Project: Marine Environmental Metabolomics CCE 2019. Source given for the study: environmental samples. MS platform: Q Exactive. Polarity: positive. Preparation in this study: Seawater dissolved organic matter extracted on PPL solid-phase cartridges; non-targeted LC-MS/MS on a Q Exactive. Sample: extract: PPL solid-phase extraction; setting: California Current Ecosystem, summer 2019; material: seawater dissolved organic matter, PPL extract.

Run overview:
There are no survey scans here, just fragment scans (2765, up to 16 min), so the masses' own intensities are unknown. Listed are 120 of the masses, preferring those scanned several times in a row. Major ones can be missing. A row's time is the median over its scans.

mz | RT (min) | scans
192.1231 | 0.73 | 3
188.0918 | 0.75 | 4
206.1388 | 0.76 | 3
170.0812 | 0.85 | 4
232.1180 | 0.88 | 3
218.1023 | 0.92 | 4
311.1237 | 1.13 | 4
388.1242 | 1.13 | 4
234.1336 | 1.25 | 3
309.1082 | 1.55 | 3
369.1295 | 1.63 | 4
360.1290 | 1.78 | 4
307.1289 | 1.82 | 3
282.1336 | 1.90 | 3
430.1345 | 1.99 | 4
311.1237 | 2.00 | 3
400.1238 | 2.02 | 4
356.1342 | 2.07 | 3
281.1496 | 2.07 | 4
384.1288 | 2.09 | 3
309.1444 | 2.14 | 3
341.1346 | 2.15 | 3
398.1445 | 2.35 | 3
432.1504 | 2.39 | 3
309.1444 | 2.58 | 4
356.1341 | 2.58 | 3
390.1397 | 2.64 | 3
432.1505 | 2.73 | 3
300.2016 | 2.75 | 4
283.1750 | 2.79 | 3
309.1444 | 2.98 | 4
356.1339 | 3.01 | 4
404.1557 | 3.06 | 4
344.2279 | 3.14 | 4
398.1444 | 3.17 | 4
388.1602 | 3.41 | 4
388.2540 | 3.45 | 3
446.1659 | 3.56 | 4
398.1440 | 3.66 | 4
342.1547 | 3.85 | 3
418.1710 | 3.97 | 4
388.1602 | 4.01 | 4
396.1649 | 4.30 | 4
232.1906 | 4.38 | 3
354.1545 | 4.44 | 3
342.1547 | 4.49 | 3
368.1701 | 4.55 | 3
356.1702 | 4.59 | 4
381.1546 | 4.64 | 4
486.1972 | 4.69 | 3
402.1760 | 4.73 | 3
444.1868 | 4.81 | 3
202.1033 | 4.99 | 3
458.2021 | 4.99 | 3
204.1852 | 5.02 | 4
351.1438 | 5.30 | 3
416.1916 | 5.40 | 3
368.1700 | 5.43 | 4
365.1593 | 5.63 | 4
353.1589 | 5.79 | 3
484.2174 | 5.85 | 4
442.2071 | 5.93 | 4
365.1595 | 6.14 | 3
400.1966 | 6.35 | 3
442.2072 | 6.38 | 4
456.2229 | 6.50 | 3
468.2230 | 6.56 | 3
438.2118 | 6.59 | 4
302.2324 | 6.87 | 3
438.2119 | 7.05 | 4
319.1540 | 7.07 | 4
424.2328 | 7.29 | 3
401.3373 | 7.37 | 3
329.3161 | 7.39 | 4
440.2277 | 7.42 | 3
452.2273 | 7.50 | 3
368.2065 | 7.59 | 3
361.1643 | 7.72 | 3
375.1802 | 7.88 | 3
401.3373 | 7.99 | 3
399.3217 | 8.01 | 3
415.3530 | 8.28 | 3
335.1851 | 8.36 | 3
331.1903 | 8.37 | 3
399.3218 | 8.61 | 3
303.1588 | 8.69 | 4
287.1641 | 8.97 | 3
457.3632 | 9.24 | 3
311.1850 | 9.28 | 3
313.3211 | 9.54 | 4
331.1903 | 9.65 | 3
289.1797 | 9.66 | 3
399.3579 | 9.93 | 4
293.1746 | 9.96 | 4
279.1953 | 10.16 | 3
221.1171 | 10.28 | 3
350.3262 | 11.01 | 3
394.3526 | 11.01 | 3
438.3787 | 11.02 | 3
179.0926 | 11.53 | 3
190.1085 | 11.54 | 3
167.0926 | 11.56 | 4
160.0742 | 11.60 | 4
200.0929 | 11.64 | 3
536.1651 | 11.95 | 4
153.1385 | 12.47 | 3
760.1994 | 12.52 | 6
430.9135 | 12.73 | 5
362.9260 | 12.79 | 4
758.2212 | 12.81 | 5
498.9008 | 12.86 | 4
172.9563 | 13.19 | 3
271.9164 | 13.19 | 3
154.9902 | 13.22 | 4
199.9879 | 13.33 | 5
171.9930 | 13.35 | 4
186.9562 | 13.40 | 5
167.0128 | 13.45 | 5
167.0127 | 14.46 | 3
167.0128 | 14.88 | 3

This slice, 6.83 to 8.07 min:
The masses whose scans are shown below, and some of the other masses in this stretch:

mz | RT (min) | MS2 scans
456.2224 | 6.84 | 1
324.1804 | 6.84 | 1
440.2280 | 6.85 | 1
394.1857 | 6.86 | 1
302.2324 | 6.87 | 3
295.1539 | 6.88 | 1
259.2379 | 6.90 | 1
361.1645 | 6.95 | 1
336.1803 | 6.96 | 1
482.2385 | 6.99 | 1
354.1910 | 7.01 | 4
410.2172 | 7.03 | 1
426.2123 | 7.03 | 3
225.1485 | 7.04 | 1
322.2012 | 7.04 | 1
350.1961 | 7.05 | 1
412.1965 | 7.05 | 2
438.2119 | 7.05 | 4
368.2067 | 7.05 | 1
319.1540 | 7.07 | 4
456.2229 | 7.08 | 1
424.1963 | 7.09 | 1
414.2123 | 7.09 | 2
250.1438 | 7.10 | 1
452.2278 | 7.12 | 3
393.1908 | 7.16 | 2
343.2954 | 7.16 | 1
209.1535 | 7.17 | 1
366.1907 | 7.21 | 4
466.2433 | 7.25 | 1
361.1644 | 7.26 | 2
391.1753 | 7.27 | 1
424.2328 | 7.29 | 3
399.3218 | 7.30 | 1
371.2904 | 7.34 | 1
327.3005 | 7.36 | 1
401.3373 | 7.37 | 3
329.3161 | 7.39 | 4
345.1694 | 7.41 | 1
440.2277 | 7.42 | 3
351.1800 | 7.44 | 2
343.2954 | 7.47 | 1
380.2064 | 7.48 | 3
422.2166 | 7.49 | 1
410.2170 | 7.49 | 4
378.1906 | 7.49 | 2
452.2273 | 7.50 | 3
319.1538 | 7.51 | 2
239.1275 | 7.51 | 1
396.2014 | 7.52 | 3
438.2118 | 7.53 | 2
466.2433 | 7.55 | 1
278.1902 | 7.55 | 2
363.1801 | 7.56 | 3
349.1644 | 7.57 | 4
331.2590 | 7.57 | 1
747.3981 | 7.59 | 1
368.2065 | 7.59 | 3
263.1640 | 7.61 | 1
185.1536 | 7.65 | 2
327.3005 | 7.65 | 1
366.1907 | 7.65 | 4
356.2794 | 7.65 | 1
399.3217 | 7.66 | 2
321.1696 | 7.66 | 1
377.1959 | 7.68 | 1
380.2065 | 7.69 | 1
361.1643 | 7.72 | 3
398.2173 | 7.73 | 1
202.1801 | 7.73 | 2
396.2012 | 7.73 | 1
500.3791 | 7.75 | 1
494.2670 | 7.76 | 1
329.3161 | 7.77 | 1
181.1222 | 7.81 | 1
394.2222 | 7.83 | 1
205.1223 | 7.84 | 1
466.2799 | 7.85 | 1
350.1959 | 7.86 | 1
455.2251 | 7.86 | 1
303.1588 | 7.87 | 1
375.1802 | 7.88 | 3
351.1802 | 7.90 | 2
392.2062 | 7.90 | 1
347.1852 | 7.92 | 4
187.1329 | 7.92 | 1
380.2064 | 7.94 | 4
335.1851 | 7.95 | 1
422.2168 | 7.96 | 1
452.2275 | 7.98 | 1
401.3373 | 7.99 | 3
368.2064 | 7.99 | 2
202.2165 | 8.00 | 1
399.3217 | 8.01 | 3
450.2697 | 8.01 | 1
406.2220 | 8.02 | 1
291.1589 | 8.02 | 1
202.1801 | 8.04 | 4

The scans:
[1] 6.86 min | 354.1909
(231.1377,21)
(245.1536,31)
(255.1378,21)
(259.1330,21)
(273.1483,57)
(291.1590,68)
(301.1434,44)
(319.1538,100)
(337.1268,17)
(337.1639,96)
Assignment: Ion C18H28NO6+, likely [M+NH4]+ of C18H24O6; structure open.

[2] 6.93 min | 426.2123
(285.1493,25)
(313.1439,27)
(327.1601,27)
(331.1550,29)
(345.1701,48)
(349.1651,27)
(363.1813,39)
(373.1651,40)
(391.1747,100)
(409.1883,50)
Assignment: Ion C21H32NO8+, likely [M+NH4]+ of C21H28O8; structure open.
Assigned peaks:
- 285.1493 = C18H21O3+
- 313.1439 = C19H21O4+
- 327.1601 = C20H23O4+
- 331.1550 = C19H23O5+
- 345.1701 = C20H25O5+
- 349.1651 = C19H25O6+ loss of C2H7NO2
- 363.1813 = C20H27O6+ loss of CH5NO2
- 373.1651 = C21H25O6+ loss of 2 H2O + NH3
- 409.1883 = C21H29O8+ loss of NH3

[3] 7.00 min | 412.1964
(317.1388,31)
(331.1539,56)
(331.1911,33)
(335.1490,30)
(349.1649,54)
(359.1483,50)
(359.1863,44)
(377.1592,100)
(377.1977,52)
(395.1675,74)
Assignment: Ion C20H30NO8+, likely [M+NH4]+ of C20H26O8; structure open.
Assigned peaks:
- 317.1388 = C18H21O5+
- 335.1490 = C18H23O6+ loss of C2H7NO2
- 349.1649 = C19H25O6+ loss of CH5NO2

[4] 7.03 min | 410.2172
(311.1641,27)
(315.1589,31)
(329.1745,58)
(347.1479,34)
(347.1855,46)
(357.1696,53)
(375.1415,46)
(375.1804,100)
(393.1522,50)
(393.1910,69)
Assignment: Ion C21H32NO7+, likely [M+NH4]+ of C21H28O7; structure open.

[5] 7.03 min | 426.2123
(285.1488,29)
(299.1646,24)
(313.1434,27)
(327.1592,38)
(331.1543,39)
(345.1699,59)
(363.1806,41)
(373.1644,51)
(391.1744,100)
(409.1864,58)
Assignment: Ion C21H32NO8+, likely [M+NH4]+ of C21H28O8; structure open.
Assigned peaks:
- 285.1488 = C18H21O3+
- 299.1646 = C19H23O3+
- 313.1434 = C19H21O4+
- 327.1592 = C20H23O4+
- 331.1543 = C19H23O5+
- 345.1699 = C20H25O5+
- 363.1806 = C20H27O6+ loss of CH5NO2
- 409.1864 = C21H29O8+ loss of NH3

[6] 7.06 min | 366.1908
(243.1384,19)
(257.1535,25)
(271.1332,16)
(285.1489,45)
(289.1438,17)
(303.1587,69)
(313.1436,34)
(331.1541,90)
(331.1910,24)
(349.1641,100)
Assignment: Ion C19H28NO6+, likely [M+NH4]+ of C19H24O6; structure open.
Assigned peaks:
- 243.1384 = C16H19O2+ loss of C3H9NO4
- 257.1535 = C17H21O2+ loss of C2H7NO4
- 271.1332 = C17H19O3+
- 285.1489 = C18H21O3+
- 289.1438 = C17H21O4+ loss of C2H7NO2
- 313.1436 = C19H21O4+ loss of 2 H2O + NH3
- 331.1541 = C19H23O5+ loss of H2O + NH3

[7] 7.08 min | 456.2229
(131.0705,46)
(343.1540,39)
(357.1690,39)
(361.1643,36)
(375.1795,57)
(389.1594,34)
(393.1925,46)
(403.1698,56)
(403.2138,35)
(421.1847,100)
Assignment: Ion C22H34NO9+, likely [M+NH4]+ of C22H30O9; structure open.
Assigned peaks:
- 131.0705 = C6H11O3+
- 343.1540 = C20H23O5+
- 389.1594 = C21H25O7+
- 393.1925 = C21H29O7+ loss of CH5NO2

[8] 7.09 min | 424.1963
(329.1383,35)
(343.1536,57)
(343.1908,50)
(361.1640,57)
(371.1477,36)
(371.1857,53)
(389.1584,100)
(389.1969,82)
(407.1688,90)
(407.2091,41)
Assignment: Ion formula probably C21H30NO8+. The call may need more than this one scan.

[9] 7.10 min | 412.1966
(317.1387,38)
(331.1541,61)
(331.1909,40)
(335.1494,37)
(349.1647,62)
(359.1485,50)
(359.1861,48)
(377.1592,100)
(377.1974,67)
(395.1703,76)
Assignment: Ion C20H30NO8+, likely [M+NH4]+ of C20H26O8; structure open.
Assigned peaks:
- 317.1387 = C18H21O5+
- 331.1541 = C19H23O5+
- 335.1494 = C18H23O6+ loss of C2H7NO2
- 349.1647 = C19H25O6+ loss of CH5NO2
- 395.1703 = C20H27O8+ loss of NH3

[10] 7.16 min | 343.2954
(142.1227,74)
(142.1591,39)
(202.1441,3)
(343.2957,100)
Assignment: Composition C19H39N2O3+; not identified further.
Assigned peaks:
- 142.1227 = C8H16NO+
- 142.1591 = C9H20N+
- 202.1441 = C10H20NO3+ loss of C9H19N
- 343.2957 = precursor

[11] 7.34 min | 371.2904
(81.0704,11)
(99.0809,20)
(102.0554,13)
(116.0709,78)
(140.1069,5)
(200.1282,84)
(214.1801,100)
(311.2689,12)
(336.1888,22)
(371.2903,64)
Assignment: Ion C20H39N2O4+, likely [M+H]+ of C20H38N2O4; structure open.
Assigned peaks:
- 81.0704 = C6H9+
- 99.0809 = C6H11O+
- 102.0554 = C4H8NO2+
- 116.0709 = C5H10NO2+
- 140.1069 = C8H14NO+
- 200.1282 = C10H18NO3+ loss of C10H21NO
- 214.1801 = C12H24NO2+ loss of C8H15NO2
- 371.2903 = precursor

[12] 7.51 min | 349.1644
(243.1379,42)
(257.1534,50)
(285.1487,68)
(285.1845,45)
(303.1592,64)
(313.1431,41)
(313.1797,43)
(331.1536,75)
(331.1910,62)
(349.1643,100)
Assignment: Ion C19H25O6+, likely [M+H]+ of C19H24O6; structure open.
Assigned peaks:
- 243.1379 = C16H19O2+ loss of C3H6O4
- 285.1487 = C18H21O3+ loss of CH2O2 + H2O
- 303.1592 = C18H23O4+ loss of CH2O2
- 349.1643 = precursor

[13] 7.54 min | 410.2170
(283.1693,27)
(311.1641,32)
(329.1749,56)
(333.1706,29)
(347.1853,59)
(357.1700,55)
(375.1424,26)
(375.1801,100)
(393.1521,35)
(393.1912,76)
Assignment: Ion C21H32NO7+, likely [M+NH4]+ of C21H28O7; structure open.
Assigned peaks:
- 283.1693 = C19H23O2+
- 311.1641 = C20H23O3+
- 329.1749 = C20H25O4+
- 333.1706 = C19H25O5+ loss of C2H7NO2
- 347.1853 = C20H27O5+ loss of CH5NO2
- 357.1700 = C21H25O5+ loss of 2 H2O + NH3
- 393.1912 = C21H29O7+ loss of NH3

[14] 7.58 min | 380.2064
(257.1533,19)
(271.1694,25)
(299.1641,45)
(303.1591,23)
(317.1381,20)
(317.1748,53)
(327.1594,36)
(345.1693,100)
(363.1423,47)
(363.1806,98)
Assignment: Ion C20H30NO6+, likely [M+NH4]+ of C20H26O6; structure open.
Assigned peaks:
- 271.1694 = C18H23O2+ loss of C2H7NO4
- 299.1641 = C19H23O3+
- 303.1591 = C18H23O4+ loss of C2H7NO2
- 317.1748 = C19H25O4+ loss of CH5NO2
- 327.1594 = C20H23O4+ loss of 2 H2O + NH3
- 363.1806 = C20H27O6+ loss of NH3

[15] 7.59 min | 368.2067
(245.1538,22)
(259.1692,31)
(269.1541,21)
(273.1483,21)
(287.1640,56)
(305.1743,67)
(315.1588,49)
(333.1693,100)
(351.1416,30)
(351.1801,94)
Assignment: Ion C19H30NO6+, likely [M+NH4]+ of C19H26O6; structure open.

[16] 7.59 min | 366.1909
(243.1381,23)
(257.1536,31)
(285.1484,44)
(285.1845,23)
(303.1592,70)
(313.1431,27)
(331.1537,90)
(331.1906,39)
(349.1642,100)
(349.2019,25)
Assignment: Ion C19H28NO6+, likely [M+NH4]+ of C19H24O6; structure open.

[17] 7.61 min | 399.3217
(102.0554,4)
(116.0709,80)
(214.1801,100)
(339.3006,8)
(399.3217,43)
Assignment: Ion formula probably C22H43N2O4+.
Assigned peaks:
- 102.0554 = C4H8NO2+
- 116.0709 = C5H10NO2+
- 214.1801 = C12H24NO2+ loss of C10H19NO2
- 339.3006 = C20H39N2O2+ loss of C2H4O2
- 399.3217 = precursor

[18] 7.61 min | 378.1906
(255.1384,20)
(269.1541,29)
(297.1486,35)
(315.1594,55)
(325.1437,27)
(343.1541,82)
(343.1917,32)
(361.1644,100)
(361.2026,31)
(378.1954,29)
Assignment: Ion C20H28NO6+, likely [M+NH4]+ of C20H24O6; structure open.
Assigned peaks:
- 255.1384 = C17H19O2+ loss of C3H9NO4
- 269.1541 = C18H21O2+ loss of C2H7NO4
- 297.1486 = C19H21O3+
- 315.1594 = C19H23O4+ loss of CH5NO2
- 325.1437 = C20H21O4+ loss of 2 H2O + NH3
- 343.1541 = C20H23O5+ loss of H2O + NH3
- 378.1954 = precursor

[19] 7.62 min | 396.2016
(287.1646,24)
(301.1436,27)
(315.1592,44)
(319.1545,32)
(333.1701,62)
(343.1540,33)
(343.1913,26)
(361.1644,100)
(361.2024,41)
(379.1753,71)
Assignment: Ion C20H30NO7+, likely [M+NH4]+ of C20H26O7; structure open.
Assigned peaks:
- 287.1646 = C18H23O3+ loss of C2H7NO4
- 301.1436 = C18H21O4+
- 315.1592 = C19H23O4+
- 319.1545 = C18H23O5+ loss of C2H7NO2
- 333.1701 = C19H25O5+ loss of CH5NO2
- 343.1540 = C20H23O5+ loss of 2 H2O + NH3
- 379.1753 = C20H27O7+ loss of NH3

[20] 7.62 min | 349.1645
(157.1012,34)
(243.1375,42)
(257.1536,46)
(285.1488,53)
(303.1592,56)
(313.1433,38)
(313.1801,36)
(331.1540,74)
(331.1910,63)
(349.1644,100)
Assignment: Ion C19H25O6+, likely [M+H]+ of C19H24O6; structure open.
Assigned peaks:
- 157.1012 = C12H13+ loss of C7H12O6
- 257.1536 = C17H21O2+ loss of C2H4O4
- 285.1488 = C18H21O3+ loss of CH2O2 + H2O
- 303.1592 = C18H23O4+ loss of CH2O2
- 331.1540 = C19H23O5+ loss of H2O
- 349.1644 = precursor

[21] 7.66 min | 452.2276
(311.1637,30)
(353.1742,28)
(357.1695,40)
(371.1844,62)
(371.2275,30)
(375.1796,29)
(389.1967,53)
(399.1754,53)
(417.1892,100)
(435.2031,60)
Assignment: Ion C23H34NO8+, likely [M+NH4]+ of C23H30O8; structure open.

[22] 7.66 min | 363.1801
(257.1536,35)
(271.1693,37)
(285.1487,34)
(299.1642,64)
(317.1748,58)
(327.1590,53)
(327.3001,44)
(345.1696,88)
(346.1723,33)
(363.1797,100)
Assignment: Ion C20H27O6+, likely [M+H]+ of C20H26O6; structure open.
Assigned peaks:
- 257.1536 = C17H21O2+ loss of C3H6O4
- 271.1693 = C18H23O2+ loss of C2H4O4
- 285.1487 = C18H21O3+ loss of C2H6O3
- 299.1642 = C19H23O3+ loss of CH2O2 + H2O
- 317.1748 = C19H25O4+ loss of CH2O2
- 363.1797 = precursor

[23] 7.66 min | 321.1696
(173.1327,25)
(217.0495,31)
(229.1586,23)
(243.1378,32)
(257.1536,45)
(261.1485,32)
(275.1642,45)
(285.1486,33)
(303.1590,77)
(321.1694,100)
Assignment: Ion C18H25O5+, likely [M+H]+ of C18H24O5; structure open.
Assigned peaks:
- 173.1327 = C13H17+ loss of C5H8O5
- 229.1586 = C16H21O+ loss of C2H4O4
- 257.1536 = C17H21O2+ loss of CH2O2 + H2O
- 261.1485 = C16H21O3+ loss of C2H4O2
- 275.1642 = C17H23O3+ loss of CH2O2
- 285.1486 = C18H21O3+ loss of 2 H2O
- 321.1694 = precursor

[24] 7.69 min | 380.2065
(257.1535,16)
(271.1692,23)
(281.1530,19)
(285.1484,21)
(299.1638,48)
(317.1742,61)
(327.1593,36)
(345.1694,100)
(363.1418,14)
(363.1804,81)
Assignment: Ion C20H30NO6+, likely [M+NH4]+ of C20H26O6; structure open.

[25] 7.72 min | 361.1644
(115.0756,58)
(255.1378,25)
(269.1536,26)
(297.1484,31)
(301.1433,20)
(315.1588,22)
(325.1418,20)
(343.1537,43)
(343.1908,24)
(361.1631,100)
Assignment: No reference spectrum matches. No confident formula. Mass differences fit CH2O2 + H2O to 297.1484. Fragments with one fitting formula: 115.0756 C6H11O2+.

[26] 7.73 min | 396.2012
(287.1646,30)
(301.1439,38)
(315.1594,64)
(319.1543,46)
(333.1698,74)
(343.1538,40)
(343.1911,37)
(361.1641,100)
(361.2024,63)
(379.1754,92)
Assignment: Ion C20H30NO7+, likely [M+NH4]+ of C20H26O7; structure open.
Assigned peaks:
- 287.1646 = C18H23O3+ loss of C2H7NO4
- 301.1439 = C18H21O4+
- 315.1594 = C19H23O4+
- 319.1543 = C18H23O5+ loss of C2H7NO2
- 333.1698 = C19H25O5+ loss of CH5NO2
- 379.1754 = C20H27O7+ loss of NH3

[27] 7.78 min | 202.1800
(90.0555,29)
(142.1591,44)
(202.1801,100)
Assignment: Ion C11H24NO2+, likely [M+H]+ of C11H23NO2; structure open.
Assigned peaks:
- 90.0555 = C3H8NO2+ loss of C8H16
- 142.1591 = C9H20N+ loss of C2H4O2
- 202.1801 = precursor

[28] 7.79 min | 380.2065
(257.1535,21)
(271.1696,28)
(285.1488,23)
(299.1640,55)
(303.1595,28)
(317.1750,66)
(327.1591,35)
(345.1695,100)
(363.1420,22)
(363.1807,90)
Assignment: Ion C20H30NO6+, likely [M+NH4]+ of C20H26O6; structure open.
Assigned peaks:
- 271.1696 = C18H23O2+ loss of C2H7NO4
- 285.1488 = C18H21O3+
- 303.1595 = C18H23O4+ loss of C2H7NO2
- 317.1750 = C19H25O4+ loss of CH5NO2
- 327.1591 = C20H23O4+ loss of 2 H2O + NH3
- 363.1807 = C20H27O6+ loss of NH3

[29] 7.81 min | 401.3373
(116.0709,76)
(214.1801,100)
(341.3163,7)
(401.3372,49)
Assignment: Ion C22H45N2O4+, likely [M+H]+ of C22H44N2O4; structure open.
Assigned peaks:
- 116.0709 = C5H10NO2+
- 214.1801 = C12H24NO2+ loss of C10H21NO2
- 341.3163 = C20H41N2O2+ loss of C2H4O2
- 401.3372 = precursor

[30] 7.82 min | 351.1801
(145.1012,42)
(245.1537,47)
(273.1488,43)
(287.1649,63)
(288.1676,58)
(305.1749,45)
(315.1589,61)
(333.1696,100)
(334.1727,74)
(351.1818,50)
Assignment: Ion C19H27O6+, likely [M+H]+ of C19H26O6; structure open.
Assigned peaks:
- 145.1012 = C11H13+
- 245.1537 = C16H21O2+ loss of C3H6O4
- 273.1488 = C17H21O3+ loss of C2H6O3
- 287.1649 = C18H23O3+ loss of CH2O2 + H2O
- 305.1749 = C18H25O4+ loss of CH2O2
- 351.1818 = precursor

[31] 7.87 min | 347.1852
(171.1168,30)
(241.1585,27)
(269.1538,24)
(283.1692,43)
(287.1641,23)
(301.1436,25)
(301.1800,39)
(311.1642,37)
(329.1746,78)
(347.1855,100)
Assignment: Composition C20H27O5+; not identified further.
Assigned peaks:
- 171.1168 = C13H15+ loss of C7H12O5
- 269.1538 = C18H21O2+ loss of C2H6O3
- 301.1436 = C18H21O4+ loss of C2H6O
- 301.1800 = C19H25O3+ loss of CH2O2
- 311.1642 = C20H23O3+ loss of 2 H2O
- 347.1855 = precursor

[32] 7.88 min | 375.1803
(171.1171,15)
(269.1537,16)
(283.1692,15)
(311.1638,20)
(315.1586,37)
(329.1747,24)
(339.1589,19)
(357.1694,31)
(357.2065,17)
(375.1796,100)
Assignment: Composition C21H27O6+; not identified further.
Assigned peaks:
- 171.1171 = C13H15+
- 269.1537 = C18H21O2+ loss of C3H6O4
- 329.1747 = C20H25O4+ loss of CH2O2
- 375.1796 = precursor

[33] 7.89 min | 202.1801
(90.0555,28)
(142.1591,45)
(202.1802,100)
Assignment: Ion C11H24NO2+, likely [M+H]+ of C11H23NO2; structure open.
Assigned peaks:
- 90.0555 = C3H8NO2+ loss of C8H16
- 142.1591 = C9H20N+ loss of C2H4O2
- 202.1802 = precursor

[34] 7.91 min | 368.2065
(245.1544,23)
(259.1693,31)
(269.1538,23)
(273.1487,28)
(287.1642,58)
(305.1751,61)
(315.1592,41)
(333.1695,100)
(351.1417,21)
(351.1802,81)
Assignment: Ion C19H30NO6+, likely [M+NH4]+ of C19H26O6; structure open.
Assigned peaks:
- 245.1544 = C16H21O2+ loss of C3H9NO4
- 259.1693 = C17H23O2+ loss of C2H7NO4
- 269.1538 = C18H21O2+
- 273.1487 = C17H21O3+
- 287.1642 = C18H23O3+
- 305.1751 = C18H25O4+ loss of CH5NO2
- 315.1592 = C19H23O4+ loss of 2 H2O + NH3
- 351.1802 = C19H27O6+ loss of NH3

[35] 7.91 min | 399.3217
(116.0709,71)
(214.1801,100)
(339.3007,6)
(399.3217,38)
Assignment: Ion formula probably C22H43N2O4+.
Assigned peaks:
- 116.0709 = C5H10NO2+
- 214.1801 = C12H24NO2+ loss of C10H19NO2
- 339.3007 = C20H39N2O2+ loss of C2H4O2
- 399.3217 = precursor

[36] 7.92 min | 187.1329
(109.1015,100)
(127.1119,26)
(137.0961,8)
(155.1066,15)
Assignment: Ion C10H19O3+, likely [M+H]+ of C10H18O3; structure open.
Assigned peaks:
- 109.1015 = C8H13+ loss of C2H6O3
- 127.1119 = C8H15O+ loss of C2H4O2
- 137.0961 = C9H13O+
- 155.1066 = C9H15O2+ loss of CH4O

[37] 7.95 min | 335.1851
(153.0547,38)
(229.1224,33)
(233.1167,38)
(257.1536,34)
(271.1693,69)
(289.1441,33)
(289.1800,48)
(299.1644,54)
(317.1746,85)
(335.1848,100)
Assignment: Composition C19H27O5+; not identified further.
Assigned peaks:
- 153.0547 = C8H9O3+ loss of C11H18O2
- 229.1224 = C15H17O2+ loss of C4H10O3
- 257.1536 = C17H21O2+ loss of C2H6O3
- 271.1693 = C18H23O2+ loss of CH2O2 + H2O
- 289.1441 = C17H21O4+ loss of C2H6O
- 289.1800 = C18H25O3+ loss of CH2O2
- 299.1644 = C19H23O3+ loss of 2 H2O
- 335.1848 = precursor

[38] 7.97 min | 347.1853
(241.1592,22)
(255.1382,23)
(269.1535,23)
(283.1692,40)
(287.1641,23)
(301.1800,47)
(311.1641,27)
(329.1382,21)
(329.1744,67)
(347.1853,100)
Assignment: Composition C20H27O5+; not identified further.
Assigned peaks:
- 241.1592 = C17H21O+ loss of C3H6O4
- 255.1382 = C17H19O2+ loss of C3H8O3
- 301.1800 = C19H25O3+ loss of CH2O2
- 347.1853 = precursor

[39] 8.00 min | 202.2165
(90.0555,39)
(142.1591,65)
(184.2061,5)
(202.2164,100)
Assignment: Ion C12H28NO+, likely [M+H]+ of C12H27NO; structure open.
Assigned peaks:
- 142.1591 = C9H20N+ loss of C3H8O
- 184.2061 = C12H26N+ loss of H2O
- 202.2164 = precursor

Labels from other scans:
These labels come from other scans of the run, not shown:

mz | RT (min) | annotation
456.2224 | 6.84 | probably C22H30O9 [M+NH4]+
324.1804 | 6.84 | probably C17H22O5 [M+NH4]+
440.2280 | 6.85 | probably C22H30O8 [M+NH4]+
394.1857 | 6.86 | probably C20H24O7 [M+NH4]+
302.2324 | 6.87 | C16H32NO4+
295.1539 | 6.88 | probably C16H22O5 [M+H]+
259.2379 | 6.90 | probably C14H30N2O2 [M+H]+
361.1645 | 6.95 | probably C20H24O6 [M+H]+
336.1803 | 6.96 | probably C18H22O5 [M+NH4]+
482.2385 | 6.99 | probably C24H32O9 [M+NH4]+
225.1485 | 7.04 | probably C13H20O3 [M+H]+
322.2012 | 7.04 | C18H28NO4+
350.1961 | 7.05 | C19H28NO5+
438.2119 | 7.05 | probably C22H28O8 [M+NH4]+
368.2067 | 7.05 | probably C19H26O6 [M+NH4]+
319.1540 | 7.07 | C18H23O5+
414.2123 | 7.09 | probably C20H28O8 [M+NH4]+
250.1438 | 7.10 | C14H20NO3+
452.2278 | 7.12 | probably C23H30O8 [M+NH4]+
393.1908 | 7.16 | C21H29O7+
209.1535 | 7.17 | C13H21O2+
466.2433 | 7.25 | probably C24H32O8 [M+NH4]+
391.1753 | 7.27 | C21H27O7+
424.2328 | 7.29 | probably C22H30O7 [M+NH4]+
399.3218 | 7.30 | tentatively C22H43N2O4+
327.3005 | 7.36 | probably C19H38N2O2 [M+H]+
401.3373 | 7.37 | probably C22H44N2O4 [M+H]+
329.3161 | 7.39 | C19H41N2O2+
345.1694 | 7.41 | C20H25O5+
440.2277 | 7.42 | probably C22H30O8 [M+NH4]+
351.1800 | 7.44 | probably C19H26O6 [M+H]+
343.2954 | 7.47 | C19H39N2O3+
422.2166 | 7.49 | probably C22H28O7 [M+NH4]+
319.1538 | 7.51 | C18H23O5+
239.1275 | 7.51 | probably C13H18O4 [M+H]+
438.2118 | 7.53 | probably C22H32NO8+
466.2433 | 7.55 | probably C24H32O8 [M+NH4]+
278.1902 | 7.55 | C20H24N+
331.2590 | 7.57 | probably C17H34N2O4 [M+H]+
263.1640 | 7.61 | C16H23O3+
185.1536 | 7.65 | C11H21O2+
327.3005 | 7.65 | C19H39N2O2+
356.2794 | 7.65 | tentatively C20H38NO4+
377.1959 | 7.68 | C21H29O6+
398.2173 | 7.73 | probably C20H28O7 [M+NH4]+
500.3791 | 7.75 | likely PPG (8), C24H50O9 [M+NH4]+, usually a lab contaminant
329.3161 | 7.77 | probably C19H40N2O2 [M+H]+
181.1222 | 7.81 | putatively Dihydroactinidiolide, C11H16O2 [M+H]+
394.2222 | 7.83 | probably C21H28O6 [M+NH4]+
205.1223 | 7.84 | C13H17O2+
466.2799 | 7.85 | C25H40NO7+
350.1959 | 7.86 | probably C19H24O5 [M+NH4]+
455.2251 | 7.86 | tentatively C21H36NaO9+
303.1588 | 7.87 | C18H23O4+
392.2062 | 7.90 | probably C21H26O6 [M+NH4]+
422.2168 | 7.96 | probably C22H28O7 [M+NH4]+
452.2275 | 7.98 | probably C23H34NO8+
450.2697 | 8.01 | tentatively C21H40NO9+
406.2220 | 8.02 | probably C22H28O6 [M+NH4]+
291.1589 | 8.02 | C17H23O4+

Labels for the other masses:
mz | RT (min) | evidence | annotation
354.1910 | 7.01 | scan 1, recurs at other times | probably C18H24O6 [M+NH4]+ (perhaps background, or a peak's tail)
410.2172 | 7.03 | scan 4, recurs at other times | probably C21H28O7 [M+NH4]+ (perhaps background, or a peak's tail)
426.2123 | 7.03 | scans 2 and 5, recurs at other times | probably C21H28O8 [M+NH4]+ (perhaps background, or a peak's tail)
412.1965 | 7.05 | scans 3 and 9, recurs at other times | probably C20H26O8 [M+NH4]+ (perhaps background, or a peak's tail)
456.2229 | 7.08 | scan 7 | probably C22H30O9 [M+NH4]+
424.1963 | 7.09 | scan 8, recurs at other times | tentatively C21H30NO8+ (perhaps background, or a peak's tail)
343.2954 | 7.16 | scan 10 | C19H39N2O3+
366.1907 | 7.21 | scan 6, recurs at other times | probably C19H24O6 [M+NH4]+ (perhaps background, or a peak's tail)
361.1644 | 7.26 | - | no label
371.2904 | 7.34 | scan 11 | probably C20H38N2O4 [M+H]+
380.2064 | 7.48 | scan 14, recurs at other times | probably C20H26O6 [M+NH4]+ (perhaps background, or a peak's tail)
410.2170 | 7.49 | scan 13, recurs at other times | probably C21H28O7 [M+NH4]+ (perhaps background, or a peak's tail)
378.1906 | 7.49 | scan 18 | probably C20H24O6 [M+NH4]+
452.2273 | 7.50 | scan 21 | probably C23H30O8 [M+NH4]+
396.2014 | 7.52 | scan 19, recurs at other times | probably C20H26O7 [M+NH4]+ (perhaps background, or a peak's tail)
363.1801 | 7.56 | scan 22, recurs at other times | probably C20H26O6 [M+H]+ (perhaps background, or a peak's tail)
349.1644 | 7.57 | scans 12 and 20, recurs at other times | probably C19H24O6 [M+H]+ (perhaps background, or a peak's tail)
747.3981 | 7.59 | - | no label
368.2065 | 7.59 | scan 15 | probably C19H26O6 [M+NH4]+
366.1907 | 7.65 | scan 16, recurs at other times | probably C19H24O6 [M+NH4]+ (perhaps background, or a peak's tail)
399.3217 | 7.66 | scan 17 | tentatively C22H43N2O4+
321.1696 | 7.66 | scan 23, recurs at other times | probably C18H24O5 [M+H]+ (perhaps background, or a peak's tail)
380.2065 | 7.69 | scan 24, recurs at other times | probably C20H26O6 [M+NH4]+ (perhaps background, or a peak's tail)
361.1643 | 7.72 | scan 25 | no label
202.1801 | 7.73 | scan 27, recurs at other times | probably C11H23NO2 [M+H]+ (perhaps background, or a peak's tail)
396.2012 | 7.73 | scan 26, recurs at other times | probably C20H26O7 [M+NH4]+ (perhaps background, or a peak's tail)
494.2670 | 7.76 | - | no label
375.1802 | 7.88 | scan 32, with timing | probably [M+H]+ of the molecule that gives 392.2062 (C21H26O6)
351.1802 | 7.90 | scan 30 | probably C19H26O6 [M+H]+
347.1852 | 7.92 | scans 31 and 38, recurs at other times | C20H27O5+ (perhaps background, or a peak's tail)
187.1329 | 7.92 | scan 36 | probably C10H18O3 [M+H]+
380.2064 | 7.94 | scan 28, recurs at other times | probably C20H26O6 [M+NH4]+ (perhaps background, or a peak's tail)
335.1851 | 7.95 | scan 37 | C19H27O5+
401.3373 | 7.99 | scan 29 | probably C22H44N2O4 [M+H]+
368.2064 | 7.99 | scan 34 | probably C19H26O6 [M+NH4]+
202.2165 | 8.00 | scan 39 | probably C12H27NO [M+H]+
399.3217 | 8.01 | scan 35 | tentatively C22H43N2O4+
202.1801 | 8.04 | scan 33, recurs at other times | probably C11H23NO2 [M+H]+ (perhaps background, or a peak's tail)

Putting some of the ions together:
- At 7.90 min, 2 masses probably come from one molecule, C21H26O6: 392.2062 [M+NH4]+ and 375.1802 [M+H]+.